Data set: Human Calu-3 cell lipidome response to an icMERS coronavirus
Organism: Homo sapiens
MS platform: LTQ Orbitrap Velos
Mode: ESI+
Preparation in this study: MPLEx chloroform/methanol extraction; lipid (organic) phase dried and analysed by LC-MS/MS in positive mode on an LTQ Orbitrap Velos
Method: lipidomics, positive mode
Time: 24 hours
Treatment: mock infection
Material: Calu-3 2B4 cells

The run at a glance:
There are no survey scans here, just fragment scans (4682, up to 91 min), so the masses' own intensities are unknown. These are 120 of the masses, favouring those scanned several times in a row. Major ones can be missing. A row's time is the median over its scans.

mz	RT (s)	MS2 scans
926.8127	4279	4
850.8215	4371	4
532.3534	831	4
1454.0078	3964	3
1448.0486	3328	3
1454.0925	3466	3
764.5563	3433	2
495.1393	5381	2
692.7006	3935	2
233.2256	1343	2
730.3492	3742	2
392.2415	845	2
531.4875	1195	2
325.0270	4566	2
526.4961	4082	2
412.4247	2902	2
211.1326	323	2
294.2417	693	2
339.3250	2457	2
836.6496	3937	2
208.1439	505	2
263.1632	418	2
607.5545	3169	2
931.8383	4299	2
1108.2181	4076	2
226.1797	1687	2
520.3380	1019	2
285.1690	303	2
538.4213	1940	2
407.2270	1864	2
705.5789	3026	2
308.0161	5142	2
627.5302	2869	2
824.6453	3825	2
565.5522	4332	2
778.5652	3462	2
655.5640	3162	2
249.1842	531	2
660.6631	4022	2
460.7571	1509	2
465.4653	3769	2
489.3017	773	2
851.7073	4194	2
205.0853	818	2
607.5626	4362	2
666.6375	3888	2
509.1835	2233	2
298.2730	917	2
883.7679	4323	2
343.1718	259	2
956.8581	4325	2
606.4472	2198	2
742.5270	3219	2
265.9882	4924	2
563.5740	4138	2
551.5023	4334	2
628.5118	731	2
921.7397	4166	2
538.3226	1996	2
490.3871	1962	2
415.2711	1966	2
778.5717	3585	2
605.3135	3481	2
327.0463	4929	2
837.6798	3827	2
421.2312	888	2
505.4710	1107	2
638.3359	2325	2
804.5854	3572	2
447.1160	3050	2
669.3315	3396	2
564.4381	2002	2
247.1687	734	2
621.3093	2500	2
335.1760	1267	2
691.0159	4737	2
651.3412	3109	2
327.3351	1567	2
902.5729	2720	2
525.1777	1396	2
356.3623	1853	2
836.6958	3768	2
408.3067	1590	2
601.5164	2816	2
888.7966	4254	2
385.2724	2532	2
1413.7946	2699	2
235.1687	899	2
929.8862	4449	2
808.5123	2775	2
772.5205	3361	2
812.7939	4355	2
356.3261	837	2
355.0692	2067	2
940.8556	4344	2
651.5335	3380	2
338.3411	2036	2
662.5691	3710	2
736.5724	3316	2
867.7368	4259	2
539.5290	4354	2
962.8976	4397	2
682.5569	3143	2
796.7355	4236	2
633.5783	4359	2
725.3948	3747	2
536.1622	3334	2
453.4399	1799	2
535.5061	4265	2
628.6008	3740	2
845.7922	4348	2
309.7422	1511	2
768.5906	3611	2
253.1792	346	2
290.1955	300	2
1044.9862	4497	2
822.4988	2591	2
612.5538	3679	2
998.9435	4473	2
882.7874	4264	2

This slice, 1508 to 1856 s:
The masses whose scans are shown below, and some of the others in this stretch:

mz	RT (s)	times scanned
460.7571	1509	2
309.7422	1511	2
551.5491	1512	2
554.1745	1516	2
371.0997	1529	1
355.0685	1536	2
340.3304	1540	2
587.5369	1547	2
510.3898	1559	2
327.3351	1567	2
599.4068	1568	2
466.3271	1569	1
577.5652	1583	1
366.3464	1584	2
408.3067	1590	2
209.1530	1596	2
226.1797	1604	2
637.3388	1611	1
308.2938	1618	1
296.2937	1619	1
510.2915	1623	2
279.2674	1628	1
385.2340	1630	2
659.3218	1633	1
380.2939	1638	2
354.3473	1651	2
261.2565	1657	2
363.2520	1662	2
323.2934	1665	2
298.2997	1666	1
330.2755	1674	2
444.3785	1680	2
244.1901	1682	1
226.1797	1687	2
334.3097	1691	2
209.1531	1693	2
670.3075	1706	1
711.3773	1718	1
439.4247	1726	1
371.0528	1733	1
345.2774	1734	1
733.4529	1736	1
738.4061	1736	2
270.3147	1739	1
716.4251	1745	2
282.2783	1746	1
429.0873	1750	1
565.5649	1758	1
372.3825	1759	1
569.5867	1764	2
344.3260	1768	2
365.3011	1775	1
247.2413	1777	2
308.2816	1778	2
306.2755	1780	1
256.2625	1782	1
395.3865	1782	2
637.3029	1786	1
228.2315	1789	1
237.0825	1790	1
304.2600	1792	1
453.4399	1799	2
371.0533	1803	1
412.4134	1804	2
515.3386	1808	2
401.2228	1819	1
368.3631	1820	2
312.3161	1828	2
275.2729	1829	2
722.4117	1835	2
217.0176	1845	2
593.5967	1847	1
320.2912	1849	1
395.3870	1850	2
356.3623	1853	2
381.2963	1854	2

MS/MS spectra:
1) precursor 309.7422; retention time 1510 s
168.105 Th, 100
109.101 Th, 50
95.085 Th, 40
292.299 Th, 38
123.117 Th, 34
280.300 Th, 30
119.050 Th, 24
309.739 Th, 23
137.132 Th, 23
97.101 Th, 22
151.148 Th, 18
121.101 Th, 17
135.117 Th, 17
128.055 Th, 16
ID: Small ions: 109.101 C8H13+, 97.101 C7H13+, 95.085 C7H11+.

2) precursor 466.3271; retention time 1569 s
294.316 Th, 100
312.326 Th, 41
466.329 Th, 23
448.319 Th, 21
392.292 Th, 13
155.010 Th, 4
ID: Ion C23H49NO6P+, likely [M+H]+ of C23H48NO6P; structure open. Confidence 0.98. Class: Glycerophospholipids.
Peak assignments: 466.329 C23H49NO6P+ precursor | 448.319 C23H47NO5P+ loss of H2O | 392.292 C20H43NO4P+ loss of C3H6O2 | 312.326 C20H42NO+ | 294.316 C20H40N+ | 155.010 C3H8O5P+

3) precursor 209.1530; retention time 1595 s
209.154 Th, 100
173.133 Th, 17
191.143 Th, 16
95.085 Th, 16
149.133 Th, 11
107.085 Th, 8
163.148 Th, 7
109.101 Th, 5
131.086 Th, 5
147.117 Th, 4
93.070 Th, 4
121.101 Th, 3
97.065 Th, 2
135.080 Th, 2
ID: Composition C13H21O2+; not identified further. Confidence 1.00.
Peak assignments: 209.154 C13H21O2+ precursor | 191.143 C13H19O+ loss of H2O | 173.133 C13H17+ loss of 2 H2O | 163.148 C12H19+ loss of CH2O2 | 149.133 C11H17+ loss of C2H4O2 | 147.117 C11H15+ loss of C2H6O2 | 135.080 C9H11O+ loss of C4H10O | 131.086 C10H11+ | 121.101 C9H13+ loss of C4H8O2 | 109.101 C8H13+ | 107.085 C8H11+ | 97.065 C6H9O+ | 95.085 C7H11+ | 93.070 C7H9+

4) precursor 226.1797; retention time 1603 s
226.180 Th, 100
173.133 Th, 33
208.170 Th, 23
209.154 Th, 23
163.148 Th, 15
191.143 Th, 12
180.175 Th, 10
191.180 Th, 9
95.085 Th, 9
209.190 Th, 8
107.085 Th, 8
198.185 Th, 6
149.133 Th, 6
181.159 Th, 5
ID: Composition C13H24NO2+; not identified further. Confidence 1.00.
Peak assignments: 226.180 C13H24NO2+ precursor | 209.154 C13H21O2+ loss of NH3 | 208.170 C13H22NO+ loss of H2O | 198.185 C12H24NO+ loss of CO | 191.143 C13H19O+ loss of H2O + NH3 | 181.159 C12H21O+ loss of CH3NO | 180.175 C12H22N+ loss of CH2O2 | 173.133 C13H17+ loss of 2 H2O + NH3 | 163.148 C12H19+ loss of CH5NO2 | 149.133 C11H17+ loss of C2H7NO2 | 107.085 C8H11+ | 95.085 C7H11+

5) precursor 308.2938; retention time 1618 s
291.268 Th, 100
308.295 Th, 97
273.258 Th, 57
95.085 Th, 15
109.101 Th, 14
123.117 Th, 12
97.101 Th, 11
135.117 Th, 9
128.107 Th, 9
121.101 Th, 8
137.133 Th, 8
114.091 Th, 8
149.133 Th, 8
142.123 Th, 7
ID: Composition C20H38NO+; not identified further. Confidence 0.99.
Peak assignments: 308.295 C20H38NO+ precursor | 291.268 C20H35O+ loss of NH3 | 273.258 C20H33+ loss of H2O + NH3 | 149.133 C11H17+ | 142.123 C8H16NO+ | 137.133 C10H17+ | 135.117 C10H15+ | 128.107 C7H14NO+ | 123.117 C9H15+ | 121.101 C9H13+ | 114.091 C6H12NO+ | 109.101 C8H13+ | 97.101 C7H13+ | 95.085 C7H11+

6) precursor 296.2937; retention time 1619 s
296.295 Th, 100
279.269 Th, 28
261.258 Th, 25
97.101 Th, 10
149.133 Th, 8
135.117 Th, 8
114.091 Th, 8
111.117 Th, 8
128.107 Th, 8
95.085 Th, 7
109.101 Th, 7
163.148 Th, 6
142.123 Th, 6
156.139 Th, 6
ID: Composition C19H38NO+; not identified further. Confidence 1.00.
Peak assignments: 296.295 C19H38NO+ precursor | 279.269 C19H35O+ loss of NH3 | 261.258 C19H33+ loss of H2O + NH3 | 156.139 C9H18NO+ | 149.133 C11H17+ | 142.123 C8H16NO+ | 135.117 C10H15+ | 128.107 C7H14NO+ | 114.091 C6H12NO+ | 111.117 C8H15+ | 109.101 C8H13+ | 97.101 C7H13+ | 95.085 C7H11+

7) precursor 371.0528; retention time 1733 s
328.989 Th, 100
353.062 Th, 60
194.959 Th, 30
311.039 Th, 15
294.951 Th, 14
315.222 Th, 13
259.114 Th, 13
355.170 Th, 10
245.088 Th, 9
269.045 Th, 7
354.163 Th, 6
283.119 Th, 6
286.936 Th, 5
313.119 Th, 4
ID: Likely metal adduct ion. A better scan would help confirm this. Confidence 0.76.

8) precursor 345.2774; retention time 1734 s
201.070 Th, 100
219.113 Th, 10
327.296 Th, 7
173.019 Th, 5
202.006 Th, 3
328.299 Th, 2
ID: Composition C23H37O2+; not identified further. A better scan would help confirm this. Much of the strong signal is not assigned to this ion.

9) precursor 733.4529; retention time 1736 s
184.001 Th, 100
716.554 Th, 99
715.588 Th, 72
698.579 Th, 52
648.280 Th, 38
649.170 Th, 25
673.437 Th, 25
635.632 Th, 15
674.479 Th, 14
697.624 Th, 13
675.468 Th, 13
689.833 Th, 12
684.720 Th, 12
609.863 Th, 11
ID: Tentative composition C41H65O11+. A better scan would help confirm this. Much of the strong signal is not assigned to this ion.

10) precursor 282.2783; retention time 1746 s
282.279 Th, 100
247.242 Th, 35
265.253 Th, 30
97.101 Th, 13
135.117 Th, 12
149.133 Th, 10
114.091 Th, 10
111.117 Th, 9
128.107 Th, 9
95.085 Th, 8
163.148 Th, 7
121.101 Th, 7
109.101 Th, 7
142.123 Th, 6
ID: A weak lead: FA 18:1 amide, C18H35NO, [M+H]+. Confidence 0.61.
Peak assignments: 282.279 C18H36NO+ precursor | 265.253 C18H33O+ loss of NH3 | 247.242 C18H31+ loss of H2O + NH3 | 149.133 C11H17+ | 142.123 C8H16NO+ | 135.117 C10H15+ | 128.107 C7H14NO+ | 121.101 C9H13+ | 114.091 C6H12NO+ | 111.117 C8H15+ | 109.101 C8H13+ | 97.101 C7H13+ | 95.085 C7H11+

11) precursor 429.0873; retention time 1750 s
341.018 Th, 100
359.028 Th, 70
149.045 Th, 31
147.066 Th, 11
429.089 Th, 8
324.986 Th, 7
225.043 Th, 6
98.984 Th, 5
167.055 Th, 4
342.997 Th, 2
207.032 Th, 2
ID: Likely siloxane background ion. Confidence 0.95.

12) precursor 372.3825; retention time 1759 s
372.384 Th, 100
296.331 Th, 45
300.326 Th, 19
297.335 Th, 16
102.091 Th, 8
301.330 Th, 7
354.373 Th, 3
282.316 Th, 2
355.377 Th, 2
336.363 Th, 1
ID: Ion C23H50NO2+, likely [M+H]+ of C23H49NO2; structure open. Confidence 0.70.
Peak assignments: 372.384 C23H50NO2+ precursor | 354.373 C23H48NO+ loss of H2O | 300.326 C19H42NO+ loss of C4H8O | 296.331 C20H42N+ loss of C3H8O2 | 282.316 C19H40N+ loss of C4H10O2 | 102.091 C5H12NO+

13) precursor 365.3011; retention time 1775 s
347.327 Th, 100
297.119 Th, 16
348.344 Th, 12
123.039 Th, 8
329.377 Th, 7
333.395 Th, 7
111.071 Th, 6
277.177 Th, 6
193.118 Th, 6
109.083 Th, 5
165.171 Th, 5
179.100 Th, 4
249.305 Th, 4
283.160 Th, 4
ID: Tentative composition C21H42NaO3+. This ion alone may not settle the call.

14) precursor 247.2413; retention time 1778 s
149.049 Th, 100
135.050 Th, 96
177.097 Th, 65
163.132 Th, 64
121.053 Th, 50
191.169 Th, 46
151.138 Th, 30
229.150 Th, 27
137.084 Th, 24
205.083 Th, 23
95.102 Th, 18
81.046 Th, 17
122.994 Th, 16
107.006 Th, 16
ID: Composition C18H31+; not identified further. A better scan would help confirm this. Much of the strong signal is not assigned to this ion.

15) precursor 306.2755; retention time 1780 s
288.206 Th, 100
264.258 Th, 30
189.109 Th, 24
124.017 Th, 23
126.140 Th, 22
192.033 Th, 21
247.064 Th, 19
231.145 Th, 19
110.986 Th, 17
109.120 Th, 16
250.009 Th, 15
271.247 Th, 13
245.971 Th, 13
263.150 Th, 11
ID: Tentative composition C18H37NNaO+. This ion alone may not settle the call.

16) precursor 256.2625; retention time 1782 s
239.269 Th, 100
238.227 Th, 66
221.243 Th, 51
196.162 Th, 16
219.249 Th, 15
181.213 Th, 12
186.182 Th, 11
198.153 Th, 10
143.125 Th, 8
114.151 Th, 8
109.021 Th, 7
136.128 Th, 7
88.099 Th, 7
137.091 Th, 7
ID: Tentative composition C16H34NO+. A better scan would help confirm this. Much of the strong signal is not assigned to this ion.

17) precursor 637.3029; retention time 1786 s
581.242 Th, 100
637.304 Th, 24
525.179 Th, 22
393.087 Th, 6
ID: Precursor loses C4H8 to 581.242. Candidate ion formulas, none certain: C27H50NaO15+ 0.53; C33H49O10S+ 0.08. If right, neutral C27H50O15, [M+Na]+. If C27H50NaO15+: assigned product ions: 581.242 C23H42NaO15+, 525.179 C19H34NaO15+, 393.087 C11H21O15+.

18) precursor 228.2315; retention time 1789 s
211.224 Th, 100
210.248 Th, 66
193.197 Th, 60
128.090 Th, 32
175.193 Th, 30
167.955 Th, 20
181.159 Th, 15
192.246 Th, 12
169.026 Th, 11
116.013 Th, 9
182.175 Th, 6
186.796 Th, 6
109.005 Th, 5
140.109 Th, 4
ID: Tentative composition C14H30NO+. Much of the strong signal is not assigned to this ion.

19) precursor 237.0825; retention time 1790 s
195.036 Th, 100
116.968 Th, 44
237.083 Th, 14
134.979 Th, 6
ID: Likely inorganic or metal-containing ion. Confidence 0.93.

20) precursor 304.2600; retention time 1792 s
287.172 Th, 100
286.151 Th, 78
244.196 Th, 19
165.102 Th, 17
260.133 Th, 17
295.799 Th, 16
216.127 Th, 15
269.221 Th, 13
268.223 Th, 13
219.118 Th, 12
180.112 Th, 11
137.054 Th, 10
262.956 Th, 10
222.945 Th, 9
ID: Tentative composition C18H35NNaO+. This ion alone may not settle the call. Much of the strong signal is not assigned to this ion.

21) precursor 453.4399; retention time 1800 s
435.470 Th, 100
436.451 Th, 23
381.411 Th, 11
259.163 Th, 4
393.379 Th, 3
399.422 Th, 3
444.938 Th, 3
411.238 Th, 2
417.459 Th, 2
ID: Tentative composition C28H57N2O2+. A better scan would help confirm this. Much of the strong signal is not assigned to this ion.

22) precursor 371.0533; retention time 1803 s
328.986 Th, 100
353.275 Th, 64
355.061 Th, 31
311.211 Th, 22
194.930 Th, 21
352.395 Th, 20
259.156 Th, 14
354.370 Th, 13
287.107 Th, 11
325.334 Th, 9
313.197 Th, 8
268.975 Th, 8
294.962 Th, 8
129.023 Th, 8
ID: Likely metal adduct ion. A better scan would help confirm this. Confidence 0.76.

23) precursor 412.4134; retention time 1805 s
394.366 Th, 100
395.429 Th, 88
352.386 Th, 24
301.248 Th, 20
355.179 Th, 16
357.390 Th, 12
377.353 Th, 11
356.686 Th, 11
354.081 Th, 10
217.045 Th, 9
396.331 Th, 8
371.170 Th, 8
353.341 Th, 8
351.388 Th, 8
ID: Tentative composition C26H54NO2+. Much of the strong signal is not assigned to this ion.

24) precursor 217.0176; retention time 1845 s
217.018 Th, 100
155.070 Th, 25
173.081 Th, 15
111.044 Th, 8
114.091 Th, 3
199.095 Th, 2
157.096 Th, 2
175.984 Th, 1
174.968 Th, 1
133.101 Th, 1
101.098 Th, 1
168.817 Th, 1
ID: Small ions: 111.044 C6H7O2+.

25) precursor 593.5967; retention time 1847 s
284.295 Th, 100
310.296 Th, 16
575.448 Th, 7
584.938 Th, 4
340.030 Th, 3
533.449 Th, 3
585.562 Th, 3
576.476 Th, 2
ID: Tentative composition C38H77N2O2+. Confidence 0.75.
Peak assignments: 284.295 C18H38NO+

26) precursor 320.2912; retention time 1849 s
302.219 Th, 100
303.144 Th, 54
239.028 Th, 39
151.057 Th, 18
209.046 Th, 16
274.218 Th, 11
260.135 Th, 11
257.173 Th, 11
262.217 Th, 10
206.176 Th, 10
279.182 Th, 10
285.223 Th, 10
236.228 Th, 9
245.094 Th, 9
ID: Tentative composition C19H39NNaO+. This ion alone may not settle the call. Much of the strong signal is not assigned to this ion.

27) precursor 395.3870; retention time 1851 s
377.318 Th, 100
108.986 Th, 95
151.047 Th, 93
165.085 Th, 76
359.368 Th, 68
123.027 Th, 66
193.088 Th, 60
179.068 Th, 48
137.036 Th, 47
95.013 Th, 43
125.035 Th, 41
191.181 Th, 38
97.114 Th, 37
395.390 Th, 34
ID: Composition C26H51O2+; not identified further. A better scan would help confirm this. Much of the strong signal is not assigned to this ion.

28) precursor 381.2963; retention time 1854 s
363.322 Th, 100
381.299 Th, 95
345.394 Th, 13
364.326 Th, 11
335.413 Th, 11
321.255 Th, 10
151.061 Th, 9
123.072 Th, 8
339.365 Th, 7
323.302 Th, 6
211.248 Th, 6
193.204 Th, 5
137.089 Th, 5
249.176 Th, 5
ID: Tentative composition C21H42NaO4+. This ion alone may not settle the call. Much of the strong signal is not assigned to this ion.

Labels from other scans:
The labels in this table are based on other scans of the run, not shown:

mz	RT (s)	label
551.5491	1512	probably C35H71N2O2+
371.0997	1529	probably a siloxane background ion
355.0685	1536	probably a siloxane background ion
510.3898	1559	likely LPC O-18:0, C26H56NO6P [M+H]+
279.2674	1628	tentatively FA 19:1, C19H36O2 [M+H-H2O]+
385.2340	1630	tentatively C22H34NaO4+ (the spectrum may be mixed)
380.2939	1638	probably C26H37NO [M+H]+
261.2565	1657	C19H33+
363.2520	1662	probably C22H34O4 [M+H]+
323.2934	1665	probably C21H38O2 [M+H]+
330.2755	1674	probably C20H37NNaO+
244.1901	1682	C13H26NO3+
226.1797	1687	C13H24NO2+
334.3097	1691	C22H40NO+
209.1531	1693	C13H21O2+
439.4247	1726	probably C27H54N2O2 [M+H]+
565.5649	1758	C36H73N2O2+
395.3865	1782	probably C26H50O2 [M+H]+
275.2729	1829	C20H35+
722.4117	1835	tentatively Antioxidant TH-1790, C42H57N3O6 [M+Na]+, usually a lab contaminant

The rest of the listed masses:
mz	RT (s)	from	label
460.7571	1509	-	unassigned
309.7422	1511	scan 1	unassigned
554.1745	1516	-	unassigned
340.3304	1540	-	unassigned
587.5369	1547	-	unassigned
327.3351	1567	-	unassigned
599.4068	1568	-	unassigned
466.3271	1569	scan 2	probably C23H48NO6P [M+H]+
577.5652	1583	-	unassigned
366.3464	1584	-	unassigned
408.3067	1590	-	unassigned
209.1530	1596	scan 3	C13H21O2+
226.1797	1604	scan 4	C13H24NO2+
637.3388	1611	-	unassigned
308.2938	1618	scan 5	C20H38NO+
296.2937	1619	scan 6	C19H38NO+
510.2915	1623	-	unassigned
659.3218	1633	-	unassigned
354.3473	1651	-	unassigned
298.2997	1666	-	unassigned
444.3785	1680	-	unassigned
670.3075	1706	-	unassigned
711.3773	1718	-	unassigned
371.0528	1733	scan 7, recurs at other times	probably a metal adduct ion (perhaps background, or a peak's tail)
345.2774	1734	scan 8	probably C23H37O2+ (the spectrum may be mixed)
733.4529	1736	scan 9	tentatively C41H65O11+ (the spectrum may be mixed)
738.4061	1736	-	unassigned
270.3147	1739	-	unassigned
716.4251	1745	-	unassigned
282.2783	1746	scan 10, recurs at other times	tentatively FA 18:1 amide, C18H35NO [M+H]+, usually a lab contaminant (perhaps background, or a peak's tail)
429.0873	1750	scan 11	probably a siloxane background ion
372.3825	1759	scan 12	probably C23H49NO2 [M+H]+
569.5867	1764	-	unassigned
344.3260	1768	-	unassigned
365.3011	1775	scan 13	tentatively C21H42NaO3+
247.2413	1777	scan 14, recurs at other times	probably C18H31+ (the spectrum may be mixed) (perhaps background, or a peak's tail)
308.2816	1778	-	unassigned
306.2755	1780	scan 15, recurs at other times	tentatively C18H37NNaO+ (perhaps background, or a peak's tail)
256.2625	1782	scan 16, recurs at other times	tentatively C16H34NO+ (the spectrum may be mixed) (perhaps background, or a peak's tail)
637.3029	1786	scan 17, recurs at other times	unassigned (perhaps background, or a peak's tail)
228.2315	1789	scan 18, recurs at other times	tentatively C14H30NO+ (the spectrum may be mixed) (perhaps background, or a peak's tail)
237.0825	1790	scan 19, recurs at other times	probably an inorganic or metal-containing ion (perhaps background, or a peak's tail)
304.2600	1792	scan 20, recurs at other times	tentatively C18H35NNaO+ (the spectrum may be mixed) (perhaps background, or a peak's tail)
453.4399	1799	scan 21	tentatively C28H57N2O2+ (the spectrum may be mixed)
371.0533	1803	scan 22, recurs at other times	probably a metal adduct ion (perhaps background, or a peak's tail)
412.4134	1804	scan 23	tentatively C26H54NO2+ (the spectrum may be mixed)
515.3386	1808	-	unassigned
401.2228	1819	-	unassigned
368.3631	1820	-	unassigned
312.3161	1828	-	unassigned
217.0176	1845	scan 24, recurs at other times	unassigned (perhaps background, or a peak's tail)
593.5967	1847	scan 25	tentatively C38H77N2O2+
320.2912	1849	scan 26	tentatively C19H39NNaO+ (the spectrum may be mixed)
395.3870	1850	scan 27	probably C26H51O2+ (the spectrum may be mixed)
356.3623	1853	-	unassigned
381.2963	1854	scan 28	tentatively C21H42NaO4+ (the spectrum may be mixed)